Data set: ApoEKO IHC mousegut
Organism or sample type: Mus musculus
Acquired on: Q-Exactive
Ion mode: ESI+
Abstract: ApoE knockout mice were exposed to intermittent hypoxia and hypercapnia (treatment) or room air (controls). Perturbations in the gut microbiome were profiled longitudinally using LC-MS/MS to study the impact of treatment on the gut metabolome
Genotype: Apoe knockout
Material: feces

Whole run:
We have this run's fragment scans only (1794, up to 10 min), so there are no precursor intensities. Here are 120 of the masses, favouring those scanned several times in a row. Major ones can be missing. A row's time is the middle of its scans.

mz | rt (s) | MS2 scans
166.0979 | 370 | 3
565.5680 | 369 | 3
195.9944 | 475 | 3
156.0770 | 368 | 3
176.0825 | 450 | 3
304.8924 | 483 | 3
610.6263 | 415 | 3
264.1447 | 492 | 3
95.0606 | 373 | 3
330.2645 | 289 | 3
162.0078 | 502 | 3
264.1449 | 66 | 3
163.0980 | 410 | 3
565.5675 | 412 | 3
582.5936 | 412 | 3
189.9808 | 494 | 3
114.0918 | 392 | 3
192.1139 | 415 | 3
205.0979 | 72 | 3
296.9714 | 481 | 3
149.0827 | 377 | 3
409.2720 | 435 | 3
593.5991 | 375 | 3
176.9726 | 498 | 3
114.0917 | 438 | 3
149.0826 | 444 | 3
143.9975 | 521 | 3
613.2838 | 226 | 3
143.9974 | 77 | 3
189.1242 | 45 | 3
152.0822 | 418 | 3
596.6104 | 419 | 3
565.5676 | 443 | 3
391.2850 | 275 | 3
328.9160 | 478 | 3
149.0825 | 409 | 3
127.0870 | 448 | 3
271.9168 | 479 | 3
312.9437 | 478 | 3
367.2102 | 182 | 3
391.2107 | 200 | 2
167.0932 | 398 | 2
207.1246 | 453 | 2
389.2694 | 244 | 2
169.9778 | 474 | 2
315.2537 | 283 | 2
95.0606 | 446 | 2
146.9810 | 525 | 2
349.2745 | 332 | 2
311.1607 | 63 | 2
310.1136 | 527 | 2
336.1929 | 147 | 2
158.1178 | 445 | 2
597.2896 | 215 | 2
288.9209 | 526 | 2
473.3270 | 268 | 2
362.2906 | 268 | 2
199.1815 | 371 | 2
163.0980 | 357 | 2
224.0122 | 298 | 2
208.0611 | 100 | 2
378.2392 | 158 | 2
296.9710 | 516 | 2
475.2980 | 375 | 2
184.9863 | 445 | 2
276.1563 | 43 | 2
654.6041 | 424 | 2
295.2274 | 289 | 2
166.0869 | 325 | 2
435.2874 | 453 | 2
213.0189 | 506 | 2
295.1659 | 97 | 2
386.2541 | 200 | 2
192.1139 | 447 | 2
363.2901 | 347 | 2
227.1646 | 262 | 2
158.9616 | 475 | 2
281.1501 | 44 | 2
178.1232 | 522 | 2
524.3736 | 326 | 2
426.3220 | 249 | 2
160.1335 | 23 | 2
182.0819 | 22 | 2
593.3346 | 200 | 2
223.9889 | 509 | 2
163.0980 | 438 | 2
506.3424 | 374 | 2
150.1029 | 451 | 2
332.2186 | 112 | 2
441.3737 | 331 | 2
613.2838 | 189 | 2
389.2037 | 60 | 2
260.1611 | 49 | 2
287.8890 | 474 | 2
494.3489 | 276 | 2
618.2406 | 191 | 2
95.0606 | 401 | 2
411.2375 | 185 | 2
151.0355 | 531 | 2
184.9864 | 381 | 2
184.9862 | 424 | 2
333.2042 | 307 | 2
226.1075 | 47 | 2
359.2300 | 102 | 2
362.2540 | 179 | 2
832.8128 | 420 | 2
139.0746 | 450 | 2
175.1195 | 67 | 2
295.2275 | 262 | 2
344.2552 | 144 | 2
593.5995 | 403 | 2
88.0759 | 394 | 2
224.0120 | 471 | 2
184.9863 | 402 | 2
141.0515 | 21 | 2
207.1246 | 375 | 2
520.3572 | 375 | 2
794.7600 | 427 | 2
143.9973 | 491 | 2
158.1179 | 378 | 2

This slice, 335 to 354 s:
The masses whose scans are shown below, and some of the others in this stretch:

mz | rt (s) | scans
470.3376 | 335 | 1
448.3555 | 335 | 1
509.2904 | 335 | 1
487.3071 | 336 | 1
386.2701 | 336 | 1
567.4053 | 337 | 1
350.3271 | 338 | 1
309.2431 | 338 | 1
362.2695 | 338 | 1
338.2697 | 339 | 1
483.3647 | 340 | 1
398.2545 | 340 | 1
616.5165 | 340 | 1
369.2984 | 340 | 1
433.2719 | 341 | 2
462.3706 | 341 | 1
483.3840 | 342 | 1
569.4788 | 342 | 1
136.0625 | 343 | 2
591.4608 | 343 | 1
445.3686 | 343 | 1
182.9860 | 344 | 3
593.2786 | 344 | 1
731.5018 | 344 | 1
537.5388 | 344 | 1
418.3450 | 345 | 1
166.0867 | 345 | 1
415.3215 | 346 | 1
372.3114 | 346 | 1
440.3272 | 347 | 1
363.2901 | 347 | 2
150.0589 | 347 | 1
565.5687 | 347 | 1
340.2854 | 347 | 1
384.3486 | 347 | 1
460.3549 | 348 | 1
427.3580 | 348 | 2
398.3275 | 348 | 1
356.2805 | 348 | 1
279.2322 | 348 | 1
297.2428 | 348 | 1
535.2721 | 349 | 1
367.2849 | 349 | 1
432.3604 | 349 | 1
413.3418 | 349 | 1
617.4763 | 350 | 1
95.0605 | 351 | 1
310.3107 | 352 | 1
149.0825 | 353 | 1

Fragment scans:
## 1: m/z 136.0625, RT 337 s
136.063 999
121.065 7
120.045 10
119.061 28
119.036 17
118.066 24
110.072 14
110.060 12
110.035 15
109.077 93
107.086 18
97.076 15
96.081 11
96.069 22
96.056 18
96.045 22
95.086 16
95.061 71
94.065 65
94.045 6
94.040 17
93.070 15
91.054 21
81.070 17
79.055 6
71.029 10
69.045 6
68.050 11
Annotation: Ion formula probably C5H6N5+.

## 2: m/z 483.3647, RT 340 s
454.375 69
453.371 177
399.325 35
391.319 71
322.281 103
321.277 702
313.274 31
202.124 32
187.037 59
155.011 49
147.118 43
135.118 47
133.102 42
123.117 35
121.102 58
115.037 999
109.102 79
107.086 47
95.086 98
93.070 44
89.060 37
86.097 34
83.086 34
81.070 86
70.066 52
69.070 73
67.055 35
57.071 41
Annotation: Fragments with one fitting formula: 121.102 C9H13+, 109.102 C8H13+, 95.086 C7H11+, 81.070 C6H9+, 70.066 C4H8N+, 69.070 C5H9+. No confident formula. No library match.

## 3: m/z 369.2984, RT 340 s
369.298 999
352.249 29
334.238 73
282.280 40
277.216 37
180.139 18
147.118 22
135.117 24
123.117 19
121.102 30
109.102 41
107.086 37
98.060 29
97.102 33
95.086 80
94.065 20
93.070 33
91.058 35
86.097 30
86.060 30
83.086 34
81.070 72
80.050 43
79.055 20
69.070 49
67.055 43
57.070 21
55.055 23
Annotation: Fragments with one fitting formula: 147.118 C11H15+, 135.117 C10H15+, 123.117 C9H15+, 121.102 C9H13+, 109.102 C8H13+, 107.086 C8H11+, 98.060 C5H8NO+, 97.102 C7H13+, 95.086 C7H11+, 94.065 C6H8N+, 93.070 C7H9+, 86.097 C5H12N+, 86.060 C4H8NO+, 83.086 C6H11+, 81.070 C6H9+, 80.050 C5H6N+, 79.055 C6H7+, 69.070 C5H9+, 67.055 C5H7+, 57.070 C4H9+, 55.055 C4H7+. Possible markers: 86.097 (leucine or isoleucine immonium). No confident formula. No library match.

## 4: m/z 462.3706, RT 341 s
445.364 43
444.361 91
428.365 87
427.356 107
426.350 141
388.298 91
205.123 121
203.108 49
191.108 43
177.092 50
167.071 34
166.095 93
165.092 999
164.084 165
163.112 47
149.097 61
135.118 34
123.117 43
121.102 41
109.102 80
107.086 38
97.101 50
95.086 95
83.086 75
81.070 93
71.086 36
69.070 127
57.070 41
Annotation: Mass differences fit 2 H2O to 426.350. Ranked ion formulas (unconfirmed): C27H48N3O3+, score 0.55; C25H53NO4P+, score 0.43. If right, neutral C27H47N3O3, [M+H]+. Assuming C27H48N3O3+: fragment formulas: 444.361 C27H46N3O2+, 426.350 C27H44N3O+, 388.298 C23H38N3O2+, 205.123 C13H17O2+, 203.108 C13H15O2+, 191.108 C12H15O2+, 177.092 C11H13O2+, 165.092 C10H13O2+, 163.112 C11H15O+, 149.097 C10H13O+, 123.117 C9H15+, 121.102 C9H13+, 109.102 C8H13+, 97.101 C7H13+, 95.086 C7H11+, 83.086 C6H11+, 81.070 C6H9+, 69.070 C5H9+, 57.070 C4H9+. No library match.

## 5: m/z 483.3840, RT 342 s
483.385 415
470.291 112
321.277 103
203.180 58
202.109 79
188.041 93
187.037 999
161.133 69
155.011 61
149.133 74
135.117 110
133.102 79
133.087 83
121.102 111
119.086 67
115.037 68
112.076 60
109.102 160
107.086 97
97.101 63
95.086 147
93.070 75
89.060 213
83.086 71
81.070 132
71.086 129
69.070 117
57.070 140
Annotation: Ion formula probably C32H51O3+.
Assigned peaks: m/z 483.385 C32H51O3+ (precursor); m/z 203.180 C15H23+; m/z 161.133 C12H17+; m/z 149.133 C11H17+; m/z 135.117 C10H15+; m/z 133.102 C10H13+; m/z 121.102 C9H13+; m/z 119.086 C9H11+; m/z 109.102 C8H13+; m/z 107.086 C8H11+; m/z 97.101 C7H13+; m/z 95.086 C7H11+; m/z 93.070 C7H9+; m/z 83.086 C6H11+; m/z 81.070 C6H9+; m/z 71.086 C5H11+; m/z 69.070 C5H9+; m/z 57.070 C4H9+
Chance of each structure for C32H50O3 [M+H]+: 0.10 C=C(C)C1CCC2(COC(C)=O)CCC3(C)C(CCC4C5(C)CCC(=O)C(C)(C)C5CCC43C)C12; 0.90 not listed

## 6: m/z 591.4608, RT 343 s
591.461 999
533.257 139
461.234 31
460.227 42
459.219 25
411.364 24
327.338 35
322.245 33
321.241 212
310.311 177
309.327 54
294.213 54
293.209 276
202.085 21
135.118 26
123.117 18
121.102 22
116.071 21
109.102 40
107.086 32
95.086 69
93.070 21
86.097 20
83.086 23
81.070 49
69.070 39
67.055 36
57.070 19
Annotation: Ion formula probably C34H64NaO6+.
Assigned peaks: m/z 591.461 C34H64NaO6+ (precursor); m/z 321.241 C18H34NaO3+; m/z 293.209 C16H30NaO3+; m/z 135.118 C10H15+; m/z 123.117 C9H15+; m/z 121.102 C9H13+; m/z 109.102 C8H13+; m/z 107.086 C8H11+; m/z 95.086 C7H11+; m/z 93.070 C7H9+; m/z 83.086 C6H11+; m/z 81.070 C6H9+; m/z 69.070 C5H9+; m/z 67.055 C5H7+; m/z 57.070 C4H9+

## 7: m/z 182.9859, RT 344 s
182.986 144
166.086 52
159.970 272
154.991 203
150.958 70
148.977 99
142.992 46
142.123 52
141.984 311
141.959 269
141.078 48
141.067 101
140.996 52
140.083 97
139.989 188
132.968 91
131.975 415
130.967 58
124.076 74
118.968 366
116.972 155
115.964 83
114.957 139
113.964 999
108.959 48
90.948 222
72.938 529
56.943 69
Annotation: Likely inorganic or metal-containing ion.

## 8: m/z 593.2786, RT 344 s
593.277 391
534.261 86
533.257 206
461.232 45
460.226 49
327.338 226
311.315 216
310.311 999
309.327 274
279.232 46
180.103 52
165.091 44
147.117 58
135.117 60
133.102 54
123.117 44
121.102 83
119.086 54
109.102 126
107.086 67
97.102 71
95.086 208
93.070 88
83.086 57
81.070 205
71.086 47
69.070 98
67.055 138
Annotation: Mass differences fit C2H4O2 to 533.257. Fragments with one fitting formula: 147.117 C11H15+, 135.117 C10H15+, 133.102 C10H13+, 121.102 C9H13+, 119.086 C9H11+, 109.102 C8H13+, 107.086 C8H11+, 97.102 C7H13+, 95.086 C7H11+, 93.070 C7H9+, 83.086 C6H11+, 81.070 C6H9+, 69.070 C5H9+, 67.055 C5H7+. No confident formula. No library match.

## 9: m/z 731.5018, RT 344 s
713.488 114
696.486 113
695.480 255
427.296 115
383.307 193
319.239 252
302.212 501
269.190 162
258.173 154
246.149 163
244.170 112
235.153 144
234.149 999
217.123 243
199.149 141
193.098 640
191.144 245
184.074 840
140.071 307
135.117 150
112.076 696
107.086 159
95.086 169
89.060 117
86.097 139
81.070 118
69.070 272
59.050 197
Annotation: Mass differences fit 2 H2O to 695.480. Fragments with one fitting formula: 140.071 C7H10NO2+, 135.117 C10H15+, 112.076 C6H10NO+, 107.086 C8H11+, 95.086 C7H11+, 89.060 C4H9O2+, 86.097 C5H12N+, 81.070 C6H9+, 69.070 C5H9+, 59.050 C3H7O+. Ranked ion formulas (unconfirmed): C45H67N2O6+, score 0.26. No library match.

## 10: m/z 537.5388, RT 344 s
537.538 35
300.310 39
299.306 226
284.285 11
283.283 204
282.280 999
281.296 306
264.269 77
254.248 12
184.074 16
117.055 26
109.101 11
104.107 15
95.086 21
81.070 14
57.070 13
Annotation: [M+H]+ of C34H68N2O2; a weak lead is N-[2-(hexadecanoylamino)ethyl]hexadecanamide, CCCCCCCCCCCCCCCC(=O)NCCNC(=O)CCCCCCCCCCCCCCC or something close to it. Likely class: Fatty Acyls.
Assigned peaks: m/z 537.538 C34H69N2O2+ (precursor); m/z 299.306 C18H39N2O+; m/z 282.280 C18H36NO+; m/z 281.296 C18H37N2+; m/z 264.269 C18H34N+

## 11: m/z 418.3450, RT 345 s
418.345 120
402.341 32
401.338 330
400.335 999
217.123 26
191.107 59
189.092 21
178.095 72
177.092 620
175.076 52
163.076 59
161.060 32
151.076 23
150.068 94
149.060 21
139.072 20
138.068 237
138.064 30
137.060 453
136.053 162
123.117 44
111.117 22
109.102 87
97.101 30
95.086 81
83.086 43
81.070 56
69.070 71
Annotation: Mass differences fit H2O to 400.335. Fragments with one fitting formula: 137.060 C8H9O2+, 109.102 C8H13+, 95.086 C7H11+, 81.070 C6H9+, 69.070 C5H9+. Ranked ion formulas (unconfirmed): C23H49NO3P+, score 0.17; C25H44N3O2+, score 0.13. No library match.

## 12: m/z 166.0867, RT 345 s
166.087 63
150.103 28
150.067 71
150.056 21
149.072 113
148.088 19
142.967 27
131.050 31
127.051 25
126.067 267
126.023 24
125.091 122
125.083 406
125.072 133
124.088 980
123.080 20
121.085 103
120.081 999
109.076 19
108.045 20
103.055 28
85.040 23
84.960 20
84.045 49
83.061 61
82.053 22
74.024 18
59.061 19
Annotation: Tentatively Phenylalanine, NC(Cc1ccccc1)C(=O)O (C9H11NO2, [M+H]+).

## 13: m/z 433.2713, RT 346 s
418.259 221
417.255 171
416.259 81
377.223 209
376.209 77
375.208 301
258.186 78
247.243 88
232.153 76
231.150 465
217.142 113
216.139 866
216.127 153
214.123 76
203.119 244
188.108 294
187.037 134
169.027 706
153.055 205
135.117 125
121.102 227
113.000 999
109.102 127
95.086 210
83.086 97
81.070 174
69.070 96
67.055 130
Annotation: C22H42O6P+; most likely C22H41O6P as [M+H]+. No structure assigned. This scan alone may not settle the call.
Assigned peaks: m/z 247.243 C18H31+; m/z 187.037 C4H12O6P+; m/z 169.027 C4H10O5P+; m/z 153.055 C8H9O3+; m/z 135.117 C10H15+; m/z 121.102 C9H13+; m/z 113.000 CH6O4P+; m/z 109.102 C8H13+; m/z 95.086 C7H11+; m/z 83.086 C6H11+; m/z 81.070 C6H9+; m/z 69.070 C5H9+; m/z 67.055 C5H7+
Chance of each structure for C22H41O6P [M+H]+: 0.21 CCCCCCCCC=CCCCCCCCC(=O)OCC1COP(=O)(OC)O1; 0.07 CCCCCC=CCC=CCCCCCCC=COCC(O)COP(=O)(O)OC (in silico); 0.72 not listed

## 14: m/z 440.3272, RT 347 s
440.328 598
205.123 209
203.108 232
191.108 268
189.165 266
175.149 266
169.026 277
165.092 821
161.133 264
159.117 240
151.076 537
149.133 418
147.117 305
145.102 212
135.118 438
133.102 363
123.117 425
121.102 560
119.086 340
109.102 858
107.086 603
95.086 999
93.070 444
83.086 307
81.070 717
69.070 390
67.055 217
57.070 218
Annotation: Fragments with one fitting formula: 161.133 C12H17+, 159.117 C12H15+, 149.133 C11H17+, 147.117 C11H15+, 145.102 C11H13+, 135.118 C10H15+, 133.102 C10H13+, 123.117 C9H15+, 121.102 C9H13+, 119.086 C9H11+, 109.102 C8H13+, 107.086 C8H11+, 95.086 C7H11+, 93.070 C7H9+, 83.086 C6H11+, 81.070 C6H9+, 69.070 C5H9+, 67.055 C5H7+, 57.070 C4H9+. Ranked ion formulas (unconfirmed): C27H42N3O2+, score 0.13. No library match.

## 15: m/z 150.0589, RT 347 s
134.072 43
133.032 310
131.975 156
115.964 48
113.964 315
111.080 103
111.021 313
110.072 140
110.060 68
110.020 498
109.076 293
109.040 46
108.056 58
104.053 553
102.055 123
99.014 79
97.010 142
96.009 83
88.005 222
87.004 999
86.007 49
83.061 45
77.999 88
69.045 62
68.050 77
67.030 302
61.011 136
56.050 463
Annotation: Ion formula C5H12NO2S+; adduct and structure open. Much of the strong signal is not assigned to this ion.

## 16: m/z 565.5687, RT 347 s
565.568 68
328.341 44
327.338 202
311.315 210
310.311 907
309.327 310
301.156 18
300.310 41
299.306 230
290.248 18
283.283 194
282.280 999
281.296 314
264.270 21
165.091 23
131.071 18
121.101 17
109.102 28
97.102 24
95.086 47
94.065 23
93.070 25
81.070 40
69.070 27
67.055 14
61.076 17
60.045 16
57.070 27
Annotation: Likely N-[2-(hexadecanoylamino)ethyl]octadecanamide, CCCCCCCCCCCCCCCCCC(=O)NCCNC(=O)CCCCCCCCCCCCCCC or a close isomer (C36H72N2O2, [M+H]+). Likely class: Fatty Acyls.
Assigned peaks: m/z 565.568 C36H73N2O2+ (precursor); m/z 327.338 C20H43N2O+; m/z 310.311 C20H40NO+; m/z 309.327 C20H41N2+; m/z 299.306 C18H39N2O+; m/z 282.280 C18H36NO+; m/z 281.296 C18H37N2+; m/z 95.086 C7H11+; m/z 81.070 C6H9+

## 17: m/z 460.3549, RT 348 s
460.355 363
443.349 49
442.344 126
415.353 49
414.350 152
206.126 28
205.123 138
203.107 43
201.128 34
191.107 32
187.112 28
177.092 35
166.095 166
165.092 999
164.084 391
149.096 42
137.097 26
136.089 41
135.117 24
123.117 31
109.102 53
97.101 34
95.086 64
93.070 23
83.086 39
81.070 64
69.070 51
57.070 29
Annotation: Mass differences fit H2O to 442.344, CH2O2 to 414.350. Ranked ion formulas (unconfirmed): C27H46N3O3+, score 0.76; C25H51NO4P+, score 0.13. If right, neutral C27H45N3O3, [M+H]+. Assuming C27H46N3O3+: peaks explained: 442.344 C27H44N3O2+, 414.350 C26H44N3O+, 205.123 C13H17O2+, 203.107 C13H15O2+, 165.092 C10H13O2+, 149.096 C10H13O+, 109.102 C8H13+, 95.086 C7H11+, 81.070 C6H9+, 69.070 C5H9+. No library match.

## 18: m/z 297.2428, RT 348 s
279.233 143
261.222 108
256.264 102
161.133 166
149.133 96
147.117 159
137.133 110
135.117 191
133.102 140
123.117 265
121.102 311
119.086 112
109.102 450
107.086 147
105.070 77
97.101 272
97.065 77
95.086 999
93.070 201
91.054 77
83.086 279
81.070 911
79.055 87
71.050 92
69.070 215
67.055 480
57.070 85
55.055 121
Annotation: Tentatively the lipid FA 18:1;O2 (C18H34O4, [M+H-H2O]+).
Assigned peaks: m/z 279.233 C18H31O2+; m/z 261.222 C18H29O+; m/z 161.133 C12H17+; m/z 149.133 C11H17+; m/z 147.117 C11H15+; m/z 137.133 C10H17+; m/z 135.117 C10H15+; m/z 133.102 C10H13+; m/z 123.117 C9H15+; m/z 121.102 C9H13+; m/z 119.086 C9H11+; m/z 109.102 C8H13+; m/z 107.086 C8H11+; m/z 105.070 C8H9+; m/z 97.101 C7H13+; m/z 97.065 C6H9O+; m/z 95.086 C7H11+; m/z 93.070 C7H9+; m/z 91.054 C7H7+; m/z 83.086 C6H11+; m/z 81.070 C6H9+; m/z 79.055 C6H7+; m/z 71.050 C4H7O+; m/z 69.070 C5H9+; m/z 67.055 C5H7+; m/z 57.070 C4H9+; m/z 55.055 C4H7+

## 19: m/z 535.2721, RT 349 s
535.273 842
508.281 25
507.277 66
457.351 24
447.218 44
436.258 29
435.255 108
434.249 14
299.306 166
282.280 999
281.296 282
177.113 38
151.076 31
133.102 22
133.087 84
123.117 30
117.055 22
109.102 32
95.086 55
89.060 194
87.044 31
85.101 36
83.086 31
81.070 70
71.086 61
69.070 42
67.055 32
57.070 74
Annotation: Fragments with one fitting formula: 133.087 C6H13O3+, 95.086 C7H11+, 89.060 C4H9O2+, 81.070 C6H9+, 71.086 C5H11+, 57.070 C4H9+. Possible markers: 89.060 (polyethylene glycol unit). No confident formula. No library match.

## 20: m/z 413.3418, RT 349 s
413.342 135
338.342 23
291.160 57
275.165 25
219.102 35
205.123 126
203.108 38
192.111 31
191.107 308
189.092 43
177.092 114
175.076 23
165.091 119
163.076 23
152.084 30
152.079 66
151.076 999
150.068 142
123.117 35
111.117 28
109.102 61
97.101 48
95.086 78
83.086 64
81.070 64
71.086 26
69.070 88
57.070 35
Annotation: [M+H]+ of C28H44O2; a weak lead is CC(C)=CCCC(C)CCCC(C)=CCCC1(C)CCc2cc(O)c(C)c(C)c2O1 or something close to it. Likely class: Prenol lipids.
Assigned peaks: m/z 413.342 C28H45O2+ (precursor); m/z 205.123 C13H17O2+; m/z 191.107 C12H15O2+; m/z 189.092 C12H13O2+; m/z 177.092 C11H13O2+; m/z 165.091 C10H13O2+; m/z 151.076 C9H11O2+; m/z 150.068 C9H10O2+•; m/z 109.102 C8H13+; m/z 97.101 C7H13+; m/z 95.086 C7H11+; m/z 83.086 C6H11+; m/z 81.070 C6H9+; m/z 69.070 C5H9+
Chance of each structure for C28H44O2 [M+H]+: 0.38 CC(C)=CCCC(C)CCCC(C)=CCCC1(C)CCc2cc(O)c(C)c(C)c2O1; 0.19 CC(=CCCC1(C)CCc2c(C)c(O)cc(C)c2O1)CCC=C(C)CCCC(C)C; 0.43 not listed

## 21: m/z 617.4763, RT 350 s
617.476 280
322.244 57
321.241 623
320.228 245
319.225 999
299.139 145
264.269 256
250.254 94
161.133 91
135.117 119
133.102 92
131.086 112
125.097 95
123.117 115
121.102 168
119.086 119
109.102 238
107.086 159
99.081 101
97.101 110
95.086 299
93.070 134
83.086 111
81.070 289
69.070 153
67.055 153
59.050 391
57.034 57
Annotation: Ion formula probably C36H66NaO6+.
Assigned peaks: m/z 617.476 C36H66NaO6+ (precursor); m/z 321.241 C18H34NaO3+; m/z 319.225 C18H32NaO3+; m/z 161.133 C12H17+; m/z 135.117 C10H15+; m/z 133.102 C10H13+; m/z 131.086 C10H11+; m/z 125.097 C8H13O+; m/z 123.117 C9H15+; m/z 121.102 C9H13+; m/z 119.086 C9H11+; m/z 109.102 C8H13+; m/z 107.086 C8H11+; m/z 99.081 C6H11O+; m/z 97.101 C7H13+; m/z 95.086 C7H11+; m/z 93.070 C7H9+; m/z 83.086 C6H11+; m/z 81.070 C6H9+; m/z 69.070 C5H9+; m/z 67.055 C5H7+; m/z 59.050 C3H7O+; m/z 57.034 C3H5O+

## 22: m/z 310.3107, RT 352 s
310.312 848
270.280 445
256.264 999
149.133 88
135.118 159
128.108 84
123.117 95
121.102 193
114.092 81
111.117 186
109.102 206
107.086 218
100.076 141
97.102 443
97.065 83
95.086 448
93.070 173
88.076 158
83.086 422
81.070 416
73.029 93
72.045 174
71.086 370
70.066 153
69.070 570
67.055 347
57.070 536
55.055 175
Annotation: Tentatively the lipid FA 20:1 amide (C20H39NO, [M+H]+).
Assigned peaks: m/z 310.312 C20H40NO+ (precursor); m/z 270.280 C17H36NO+; m/z 256.264 C16H34NO+; m/z 149.133 C11H17+; m/z 135.118 C10H15+; m/z 128.108 C7H14NO+; m/z 123.117 C9H15+; m/z 121.102 C9H13+; m/z 114.092 C6H12NO+; m/z 111.117 C8H15+; m/z 109.102 C8H13+; m/z 107.086 C8H11+; m/z 100.076 C5H10NO+; m/z 97.102 C7H13+; m/z 97.065 C6H9O+; m/z 95.086 C7H11+; m/z 93.070 C7H9+; m/z 88.076 C4H10NO+; m/z 83.086 C6H11+; m/z 81.070 C6H9+; m/z 72.045 C3H6NO+; m/z 71.086 C5H11+; m/z 70.066 C4H8N+; m/z 69.070 C5H9+; m/z 67.055 C5H7+; m/z 57.070 C4H9+; m/z 55.055 C4H7+

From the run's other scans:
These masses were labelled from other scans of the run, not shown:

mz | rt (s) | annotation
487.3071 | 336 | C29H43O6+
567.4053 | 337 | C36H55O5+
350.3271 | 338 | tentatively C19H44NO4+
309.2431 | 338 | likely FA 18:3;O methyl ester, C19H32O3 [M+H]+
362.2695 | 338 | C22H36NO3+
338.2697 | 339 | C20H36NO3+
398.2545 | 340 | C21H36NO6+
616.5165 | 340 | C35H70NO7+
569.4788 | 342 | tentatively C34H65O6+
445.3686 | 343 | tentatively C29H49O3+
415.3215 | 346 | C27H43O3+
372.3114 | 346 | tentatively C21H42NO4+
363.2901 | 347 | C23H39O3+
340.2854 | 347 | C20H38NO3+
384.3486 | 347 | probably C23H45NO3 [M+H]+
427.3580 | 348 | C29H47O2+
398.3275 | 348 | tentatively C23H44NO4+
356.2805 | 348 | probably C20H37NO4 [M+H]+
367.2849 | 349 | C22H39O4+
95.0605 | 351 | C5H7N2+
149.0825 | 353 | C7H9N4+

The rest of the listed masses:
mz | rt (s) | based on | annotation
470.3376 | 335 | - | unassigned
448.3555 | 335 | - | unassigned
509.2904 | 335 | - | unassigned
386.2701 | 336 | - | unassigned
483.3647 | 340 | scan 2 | unassigned
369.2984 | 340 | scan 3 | unassigned
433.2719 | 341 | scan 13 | probably C22H41O6P [M+H]+
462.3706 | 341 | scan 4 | unassigned
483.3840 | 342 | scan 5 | tentatively C32H51O3+
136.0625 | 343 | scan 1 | tentatively C5H6N5+
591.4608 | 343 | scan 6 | tentatively C34H64NaO6+
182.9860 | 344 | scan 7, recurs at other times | probably an inorganic or metal-containing ion (perhaps background, or a peak's tail)
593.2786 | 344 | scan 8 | unassigned
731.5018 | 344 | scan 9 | unassigned
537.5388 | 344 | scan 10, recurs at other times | tentatively N-[2-(hexadecanoylamino)ethyl]hexadecanamide or an isomer, C34H68N2O2 [M+H]+, usually a lab contaminant (perhaps background, or a peak's tail)
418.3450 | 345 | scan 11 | unassigned
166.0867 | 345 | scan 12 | tentatively Phenylalanine, C9H11NO2 [M+H]+
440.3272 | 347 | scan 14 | unassigned
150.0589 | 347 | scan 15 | probably C5H12NO2S+ (the spectrum may be mixed)
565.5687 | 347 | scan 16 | likely N-[2-(hexadecanoylamino)ethyl]octadecanamide or an isomer, C36H72N2O2 [M+H]+, usually a lab contaminant
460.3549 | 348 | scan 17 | unassigned
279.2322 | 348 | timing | probably [M+H-2H2O]+ of the molecule that gives 297.2428 (tentatively FA 18:1;O2)
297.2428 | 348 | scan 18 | tentatively FA 18:1;O2, C18H34O4 [M+H-H2O]+
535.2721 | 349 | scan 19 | unassigned
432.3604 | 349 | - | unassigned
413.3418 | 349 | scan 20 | tentatively CC(C)=CCCC(C)CCCC(C)=CCCC1(C)CCc2cc(O)c(C)c(C)c2O1 or an isomer, C28H44O2 [M+H]+
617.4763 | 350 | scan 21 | tentatively C36H66NaO6+
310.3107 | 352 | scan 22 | tentatively FA 20:1 amide, C20H39NO [M+H]+

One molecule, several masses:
- At 348 s, 2 masses probably come from one molecule, tentatively FA 18:1;O2 (C18H34O4): 297.2428 [M+H-H2O]+ and 279.2322 [M+H-2H2O]+.